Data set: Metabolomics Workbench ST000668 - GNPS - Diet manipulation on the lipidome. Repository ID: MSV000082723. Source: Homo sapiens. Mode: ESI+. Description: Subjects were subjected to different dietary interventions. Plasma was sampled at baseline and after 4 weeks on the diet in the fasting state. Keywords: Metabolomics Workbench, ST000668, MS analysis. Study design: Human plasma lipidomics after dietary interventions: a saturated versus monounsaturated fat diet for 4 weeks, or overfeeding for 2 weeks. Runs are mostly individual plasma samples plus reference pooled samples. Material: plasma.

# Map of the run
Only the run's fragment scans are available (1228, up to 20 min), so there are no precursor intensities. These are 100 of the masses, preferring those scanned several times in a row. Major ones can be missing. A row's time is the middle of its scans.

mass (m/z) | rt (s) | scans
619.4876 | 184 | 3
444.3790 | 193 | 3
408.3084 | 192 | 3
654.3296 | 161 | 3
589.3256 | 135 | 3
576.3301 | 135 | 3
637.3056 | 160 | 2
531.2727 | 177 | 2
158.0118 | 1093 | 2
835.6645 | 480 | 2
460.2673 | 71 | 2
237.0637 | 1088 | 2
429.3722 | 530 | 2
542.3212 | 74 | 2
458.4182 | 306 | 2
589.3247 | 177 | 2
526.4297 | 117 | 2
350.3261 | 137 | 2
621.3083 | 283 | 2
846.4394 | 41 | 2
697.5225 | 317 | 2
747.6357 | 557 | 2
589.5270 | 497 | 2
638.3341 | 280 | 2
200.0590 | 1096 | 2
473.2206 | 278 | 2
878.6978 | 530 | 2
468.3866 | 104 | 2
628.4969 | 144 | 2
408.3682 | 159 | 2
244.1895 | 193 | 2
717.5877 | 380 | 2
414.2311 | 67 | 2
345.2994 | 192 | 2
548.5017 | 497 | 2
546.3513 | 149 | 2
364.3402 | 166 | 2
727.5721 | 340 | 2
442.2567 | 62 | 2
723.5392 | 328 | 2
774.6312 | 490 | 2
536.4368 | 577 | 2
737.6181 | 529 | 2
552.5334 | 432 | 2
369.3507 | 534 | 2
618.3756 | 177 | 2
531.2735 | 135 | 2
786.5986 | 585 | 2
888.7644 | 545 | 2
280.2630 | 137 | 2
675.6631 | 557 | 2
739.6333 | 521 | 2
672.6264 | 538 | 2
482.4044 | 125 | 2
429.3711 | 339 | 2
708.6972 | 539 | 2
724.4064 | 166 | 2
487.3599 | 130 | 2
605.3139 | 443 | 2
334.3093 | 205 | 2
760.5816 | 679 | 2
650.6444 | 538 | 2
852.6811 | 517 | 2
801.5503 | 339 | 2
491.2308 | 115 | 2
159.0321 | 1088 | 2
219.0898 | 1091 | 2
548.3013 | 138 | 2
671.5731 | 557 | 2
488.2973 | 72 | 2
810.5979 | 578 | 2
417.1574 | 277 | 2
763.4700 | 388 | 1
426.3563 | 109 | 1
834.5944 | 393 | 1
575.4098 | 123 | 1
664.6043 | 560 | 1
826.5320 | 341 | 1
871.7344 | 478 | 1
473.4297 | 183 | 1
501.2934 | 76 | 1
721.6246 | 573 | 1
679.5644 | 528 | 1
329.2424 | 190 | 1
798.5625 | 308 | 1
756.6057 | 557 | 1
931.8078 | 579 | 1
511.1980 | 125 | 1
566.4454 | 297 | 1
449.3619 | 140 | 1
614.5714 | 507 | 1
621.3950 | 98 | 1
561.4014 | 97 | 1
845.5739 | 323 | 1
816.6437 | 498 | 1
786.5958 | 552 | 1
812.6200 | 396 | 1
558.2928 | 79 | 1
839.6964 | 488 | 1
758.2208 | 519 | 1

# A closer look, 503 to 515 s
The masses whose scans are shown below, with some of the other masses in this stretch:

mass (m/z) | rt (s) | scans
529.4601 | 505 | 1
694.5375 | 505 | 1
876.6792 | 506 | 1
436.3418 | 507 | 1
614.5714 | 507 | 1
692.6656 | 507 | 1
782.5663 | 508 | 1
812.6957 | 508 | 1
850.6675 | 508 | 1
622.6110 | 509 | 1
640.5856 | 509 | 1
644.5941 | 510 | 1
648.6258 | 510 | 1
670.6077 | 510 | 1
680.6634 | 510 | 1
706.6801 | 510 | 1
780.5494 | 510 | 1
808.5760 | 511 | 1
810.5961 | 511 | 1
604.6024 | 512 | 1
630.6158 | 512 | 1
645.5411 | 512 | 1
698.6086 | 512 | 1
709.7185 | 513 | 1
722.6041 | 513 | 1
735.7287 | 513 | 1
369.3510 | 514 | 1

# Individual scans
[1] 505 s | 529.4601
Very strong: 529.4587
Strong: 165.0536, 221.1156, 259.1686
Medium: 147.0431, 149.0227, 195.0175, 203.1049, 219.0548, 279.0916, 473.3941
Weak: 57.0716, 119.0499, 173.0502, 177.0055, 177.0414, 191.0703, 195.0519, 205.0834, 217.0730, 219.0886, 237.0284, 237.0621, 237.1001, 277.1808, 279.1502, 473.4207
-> [M+H]+ of C35H60O3; a weak lead is CCCCCCCCCCCCCCCCCCOC(=O)C=Cc1cc(C(C)(C)C)c(O)c(C(C)(C)C)c1 or something close to it.
Peak assignments: m/z 529.4587 C35H61O3+ (precursor); m/z 277.1808 C17H25O3+; m/z 259.1686 C17H23O2+; m/z 221.1156 C13H17O3+; m/z 203.1049 C13H15O2+; m/z 165.0536 C9H9O3+; m/z 149.0227 C8H5O3+; m/z 147.0431 C9H7O2+

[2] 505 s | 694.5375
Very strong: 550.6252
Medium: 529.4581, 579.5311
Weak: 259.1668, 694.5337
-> Best ion formula, uncertain: C37H77NO8P+. Much of the strong signal is not assigned to this ion.

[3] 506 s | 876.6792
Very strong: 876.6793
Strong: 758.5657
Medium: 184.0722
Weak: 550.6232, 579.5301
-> Best ion formula, uncertain: C52H95NO7P+. A better scan would help confirm this.

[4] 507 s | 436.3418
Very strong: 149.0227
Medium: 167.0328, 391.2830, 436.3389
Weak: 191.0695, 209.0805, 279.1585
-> Likely formula C26H42O4 ([M+NH4]+, ion C26H46NO4+). A better scan would help confirm this.
Peak assignments: m/z 436.3389 C26H46NO4+ (precursor); m/z 391.2830 C24H39O4+; m/z 279.1585 C16H23O4+; m/z 191.0695 C11H11O3+; m/z 167.0328 C8H7O4+; m/z 149.0227 C8H5O3+

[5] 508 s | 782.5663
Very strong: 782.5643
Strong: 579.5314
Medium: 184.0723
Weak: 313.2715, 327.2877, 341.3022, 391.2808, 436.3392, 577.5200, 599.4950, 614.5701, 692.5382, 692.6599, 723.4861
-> Probably PC 36:4, C44H80NO8P, as [M+H]+.
Peak assignments: m/z 782.5643 C44H81NO8P+ (precursor); m/z 614.5701 C37H76NO5+; m/z 579.5314 C37H71O4+; m/z 436.3392 C26H46NO4+; m/z 391.2808 C24H39O4+; m/z 341.3022 C21H41O3+; m/z 313.2715 C19H37O3+; m/z 184.0723 C5H15NO4P+

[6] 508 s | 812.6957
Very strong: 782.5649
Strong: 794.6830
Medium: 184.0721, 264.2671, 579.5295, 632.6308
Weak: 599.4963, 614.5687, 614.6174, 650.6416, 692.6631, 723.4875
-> The ion is C48H94NO8+.
Peak assignments: m/z 794.6830 C48H92NO7+; m/z 650.6416 C42H84NO3+; m/z 632.6308 C42H82NO2+; m/z 579.5295 C37H71O4+; m/z 264.2671 C18H34N+

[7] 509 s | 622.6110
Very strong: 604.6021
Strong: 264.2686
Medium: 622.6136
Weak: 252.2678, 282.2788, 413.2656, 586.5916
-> ceramide; Cer 18:1;O2/22:0; C40H79NO3; [M+H]+.
Peak assignments: m/z 622.6136 C40H80NO3+ (precursor); m/z 604.6021 C40H78NO2+; m/z 586.5916 C40H76NO+; m/z 282.2788 C18H36NO+; m/z 264.2686 C18H34N+

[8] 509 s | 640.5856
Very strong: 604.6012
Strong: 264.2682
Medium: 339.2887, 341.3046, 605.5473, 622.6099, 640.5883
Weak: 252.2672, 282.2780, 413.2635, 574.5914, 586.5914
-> The ion is C39H78NO5+. Much of the strong signal is not assigned to this ion.

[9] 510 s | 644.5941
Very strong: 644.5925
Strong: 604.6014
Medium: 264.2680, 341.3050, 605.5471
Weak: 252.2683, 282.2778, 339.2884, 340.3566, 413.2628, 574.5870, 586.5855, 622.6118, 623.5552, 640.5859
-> Elutes with scan 7, and the two masses fit one molecule, C40H79NO3, as [M+H]+ there and [M+Na]+ here. So this ion is probably C40H79NNaO3+.
Peak assignments: m/z 644.5925 C40H79NNaO3+ (precursor); m/z 586.5855 C38H77NNaO+; m/z 341.3050 C21H41O3+; m/z 339.2884 C21H39O3+; m/z 282.2778 C18H36NO+; m/z 264.2680 C18H34N+

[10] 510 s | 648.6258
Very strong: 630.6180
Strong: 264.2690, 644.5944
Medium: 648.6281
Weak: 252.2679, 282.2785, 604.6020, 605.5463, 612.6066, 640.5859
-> Fragments are those of a ceramide. Mass fits Cer 18:1;O2/24:1, C42H81NO3, as [M+H]+.
Peak assignments: m/z 648.6281 C42H82NO3+ (precursor); m/z 630.6180 C42H80NO2+; m/z 612.6066 C42H78NO+; m/z 604.6020 C40H78NO2+; m/z 282.2785 C18H36NO+; m/z 264.2690 C18H34N+

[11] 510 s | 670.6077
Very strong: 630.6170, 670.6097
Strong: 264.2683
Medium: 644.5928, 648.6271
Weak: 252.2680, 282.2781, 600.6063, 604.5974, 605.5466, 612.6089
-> Comes out with scan 10, and together they fit one molecule, C42H81NO3, as [M+H]+ there and [M+Na]+ here. Tentatively the lipid Cer 42:2;O2 (C42H81NO3, [M+Na]+).
Peak assignments: m/z 670.6097 C42H81NNaO3+ (precursor); m/z 612.6089 C42H78NO+; m/z 282.2781 C18H36NO+; m/z 264.2683 C18H34N+; m/z 252.2680 C17H34N+

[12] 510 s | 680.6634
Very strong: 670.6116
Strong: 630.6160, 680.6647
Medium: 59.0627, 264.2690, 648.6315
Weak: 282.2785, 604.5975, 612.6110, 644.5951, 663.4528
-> Likely inorganic or metal-containing ion.

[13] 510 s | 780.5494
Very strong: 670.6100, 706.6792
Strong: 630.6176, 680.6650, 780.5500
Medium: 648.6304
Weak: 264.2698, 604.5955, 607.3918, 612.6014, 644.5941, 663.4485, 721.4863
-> Best ion formula, uncertain: C42H80NNaO8P+. Another ion of the same compound would help confirm this. Much of the strong signal is not assigned to this ion.

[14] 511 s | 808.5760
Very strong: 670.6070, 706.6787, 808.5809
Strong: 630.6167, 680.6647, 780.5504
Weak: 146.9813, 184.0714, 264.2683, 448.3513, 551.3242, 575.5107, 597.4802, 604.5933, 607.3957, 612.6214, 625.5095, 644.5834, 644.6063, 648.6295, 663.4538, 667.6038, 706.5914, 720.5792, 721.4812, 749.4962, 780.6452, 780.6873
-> Best ion formula, uncertain: C44H84NNaO8P+. Another ion of the same compound would help confirm this.
Peak assignments: m/z 808.5809 C44H84NNaO8P+ (precursor); m/z 780.5504 C42H80NNaO8P+; m/z 670.6070 C42H81NNaO3+; m/z 648.6295 C42H82NO3+

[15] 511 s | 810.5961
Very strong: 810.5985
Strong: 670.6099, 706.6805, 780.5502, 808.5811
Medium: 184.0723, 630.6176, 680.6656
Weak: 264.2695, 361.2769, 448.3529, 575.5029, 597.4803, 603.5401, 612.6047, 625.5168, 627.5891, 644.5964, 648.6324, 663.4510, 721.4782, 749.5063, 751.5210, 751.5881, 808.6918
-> The ion is C46H85NO8P+. A better scan would help confirm this.

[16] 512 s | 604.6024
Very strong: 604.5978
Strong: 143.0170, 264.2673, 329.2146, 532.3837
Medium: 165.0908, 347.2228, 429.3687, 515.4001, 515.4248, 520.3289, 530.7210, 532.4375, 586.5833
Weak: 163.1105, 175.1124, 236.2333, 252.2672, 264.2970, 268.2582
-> Level 4: C40H78NO2+.
Peak assignments: m/z 604.5978 C40H78NO2+ (precursor); m/z 264.2673 C18H34N+; m/z 252.2672 C17H34N+; m/z 175.1124 C12H15O+; m/z 165.0908 C10H13O2+; m/z 163.1105 C11H15O+

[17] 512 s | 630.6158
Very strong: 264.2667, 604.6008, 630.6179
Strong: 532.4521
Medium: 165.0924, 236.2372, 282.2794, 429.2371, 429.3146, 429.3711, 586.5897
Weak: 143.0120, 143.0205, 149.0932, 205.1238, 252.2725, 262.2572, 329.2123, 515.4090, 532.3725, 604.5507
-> Best ion formula, uncertain: C42H80NO2+. Class: Sphingolipids.
Peak assignments: m/z 630.6179 C42H80NO2+ (precursor); m/z 604.6008 C40H78NO2+; m/z 586.5897 C40H76NO+; m/z 282.2794 C18H36NO+; m/z 264.2667 C18H34N+; m/z 236.2372 C16H30N+

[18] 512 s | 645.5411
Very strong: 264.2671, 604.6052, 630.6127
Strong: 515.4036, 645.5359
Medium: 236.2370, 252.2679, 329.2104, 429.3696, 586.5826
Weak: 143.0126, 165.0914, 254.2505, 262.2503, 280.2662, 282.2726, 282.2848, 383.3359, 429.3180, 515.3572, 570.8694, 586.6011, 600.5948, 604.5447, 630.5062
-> The ion is C39H74NaO5+. Another ion of the same compound would help confirm this. Much of the strong signal is not assigned to this ion.

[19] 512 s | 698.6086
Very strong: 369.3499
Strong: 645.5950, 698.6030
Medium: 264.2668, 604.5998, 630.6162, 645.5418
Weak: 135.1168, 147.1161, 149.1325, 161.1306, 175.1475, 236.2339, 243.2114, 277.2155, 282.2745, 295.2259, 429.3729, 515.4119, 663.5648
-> Likely formula C45H76O4 ([M+NH4]+, ion C45H80NO4+). Class: Steroids and steroid derivatives.
Peak assignments: m/z 698.6030 C45H80NO4+ (precursor); m/z 369.3499 C27H45+; m/z 295.2259 C18H31O3+; m/z 264.2668 C18H34N+

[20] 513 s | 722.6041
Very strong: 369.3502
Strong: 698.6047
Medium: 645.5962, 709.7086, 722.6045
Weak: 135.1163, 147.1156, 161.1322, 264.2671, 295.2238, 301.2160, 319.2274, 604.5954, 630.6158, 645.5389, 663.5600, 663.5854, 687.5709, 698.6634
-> Likely formula C47H76O4 ([M+NH4]+, ion C47H80NO4+). Class: Steroids and steroid derivatives. A better scan would help confirm this.
Peak assignments: m/z 722.6045 C47H80NO4+ (precursor); m/z 687.5709 C47H75O3+; m/z 645.5962 C46H77O+; m/z 369.3502 C27H45+; m/z 319.2274 C20H31O3+

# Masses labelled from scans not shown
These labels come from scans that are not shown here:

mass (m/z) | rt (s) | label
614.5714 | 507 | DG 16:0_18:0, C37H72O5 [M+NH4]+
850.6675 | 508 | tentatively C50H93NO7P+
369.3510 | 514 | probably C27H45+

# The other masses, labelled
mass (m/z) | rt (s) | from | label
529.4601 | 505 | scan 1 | tentatively CCCCCCCCCCCCCCCCCCOC(=O)C=Cc1cc(C(C)(C)C)c(O)c(C(C)(C)C)c1 or an isomer, C35H60O3 [M+H]+, usually a lab contaminant
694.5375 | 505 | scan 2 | tentatively C37H77NO8P+ (the spectrum may be mixed)
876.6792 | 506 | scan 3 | tentatively C52H95NO7P+
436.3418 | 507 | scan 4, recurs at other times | probably C26H42O4 [M+NH4]+ (perhaps background, or a peak's tail)
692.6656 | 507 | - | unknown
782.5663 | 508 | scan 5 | likely PC 36:4, C44H80NO8P [M+H]+
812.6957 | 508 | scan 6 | C48H94NO8+
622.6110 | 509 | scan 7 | Cer 18:1;O2/22:0, C40H79NO3 [M+H]+
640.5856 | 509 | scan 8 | probably C39H78NO5+ (the spectrum may be mixed)
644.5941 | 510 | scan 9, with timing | probably [M+Na]+ of the molecule that gives 622.6110 (Cer 18:1;O2/22:0)
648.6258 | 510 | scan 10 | Cer 18:1;O2/24:1, C42H81NO3 [M+H]+
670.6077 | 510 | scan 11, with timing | probably [M+Na]+ of the molecule that gives 648.6258 (Cer 18:1;O2/24:1)
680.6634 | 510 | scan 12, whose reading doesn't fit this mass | unknown
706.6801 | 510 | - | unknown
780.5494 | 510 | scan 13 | tentatively C42H80NNaO8P+ (the spectrum may be mixed)
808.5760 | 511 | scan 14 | tentatively C44H84NNaO8P+
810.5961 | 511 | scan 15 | probably C46H85NO8P+
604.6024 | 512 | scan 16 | C40H78NO2+
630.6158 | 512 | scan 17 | tentatively C42H80NO2+
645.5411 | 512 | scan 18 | probably C39H74NaO5+ (the spectrum may be mixed)
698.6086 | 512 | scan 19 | probably C45H76O4 [M+NH4]+
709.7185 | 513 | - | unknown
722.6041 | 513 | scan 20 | probably C47H76O4 [M+NH4]+
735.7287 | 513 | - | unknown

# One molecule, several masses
- At 509 s, 2 masses probably come from one molecule, Cer 18:1;O2/22:0 (C40H79NO3): 622.6110 [M+H]+ and 644.5941 [M+Na]+.
- At 510 s, 2 masses probably come from one molecule, Cer 18:1;O2/24:1 (C42H81NO3): 648.6258 [M+H]+ and 670.6077 [M+Na]+.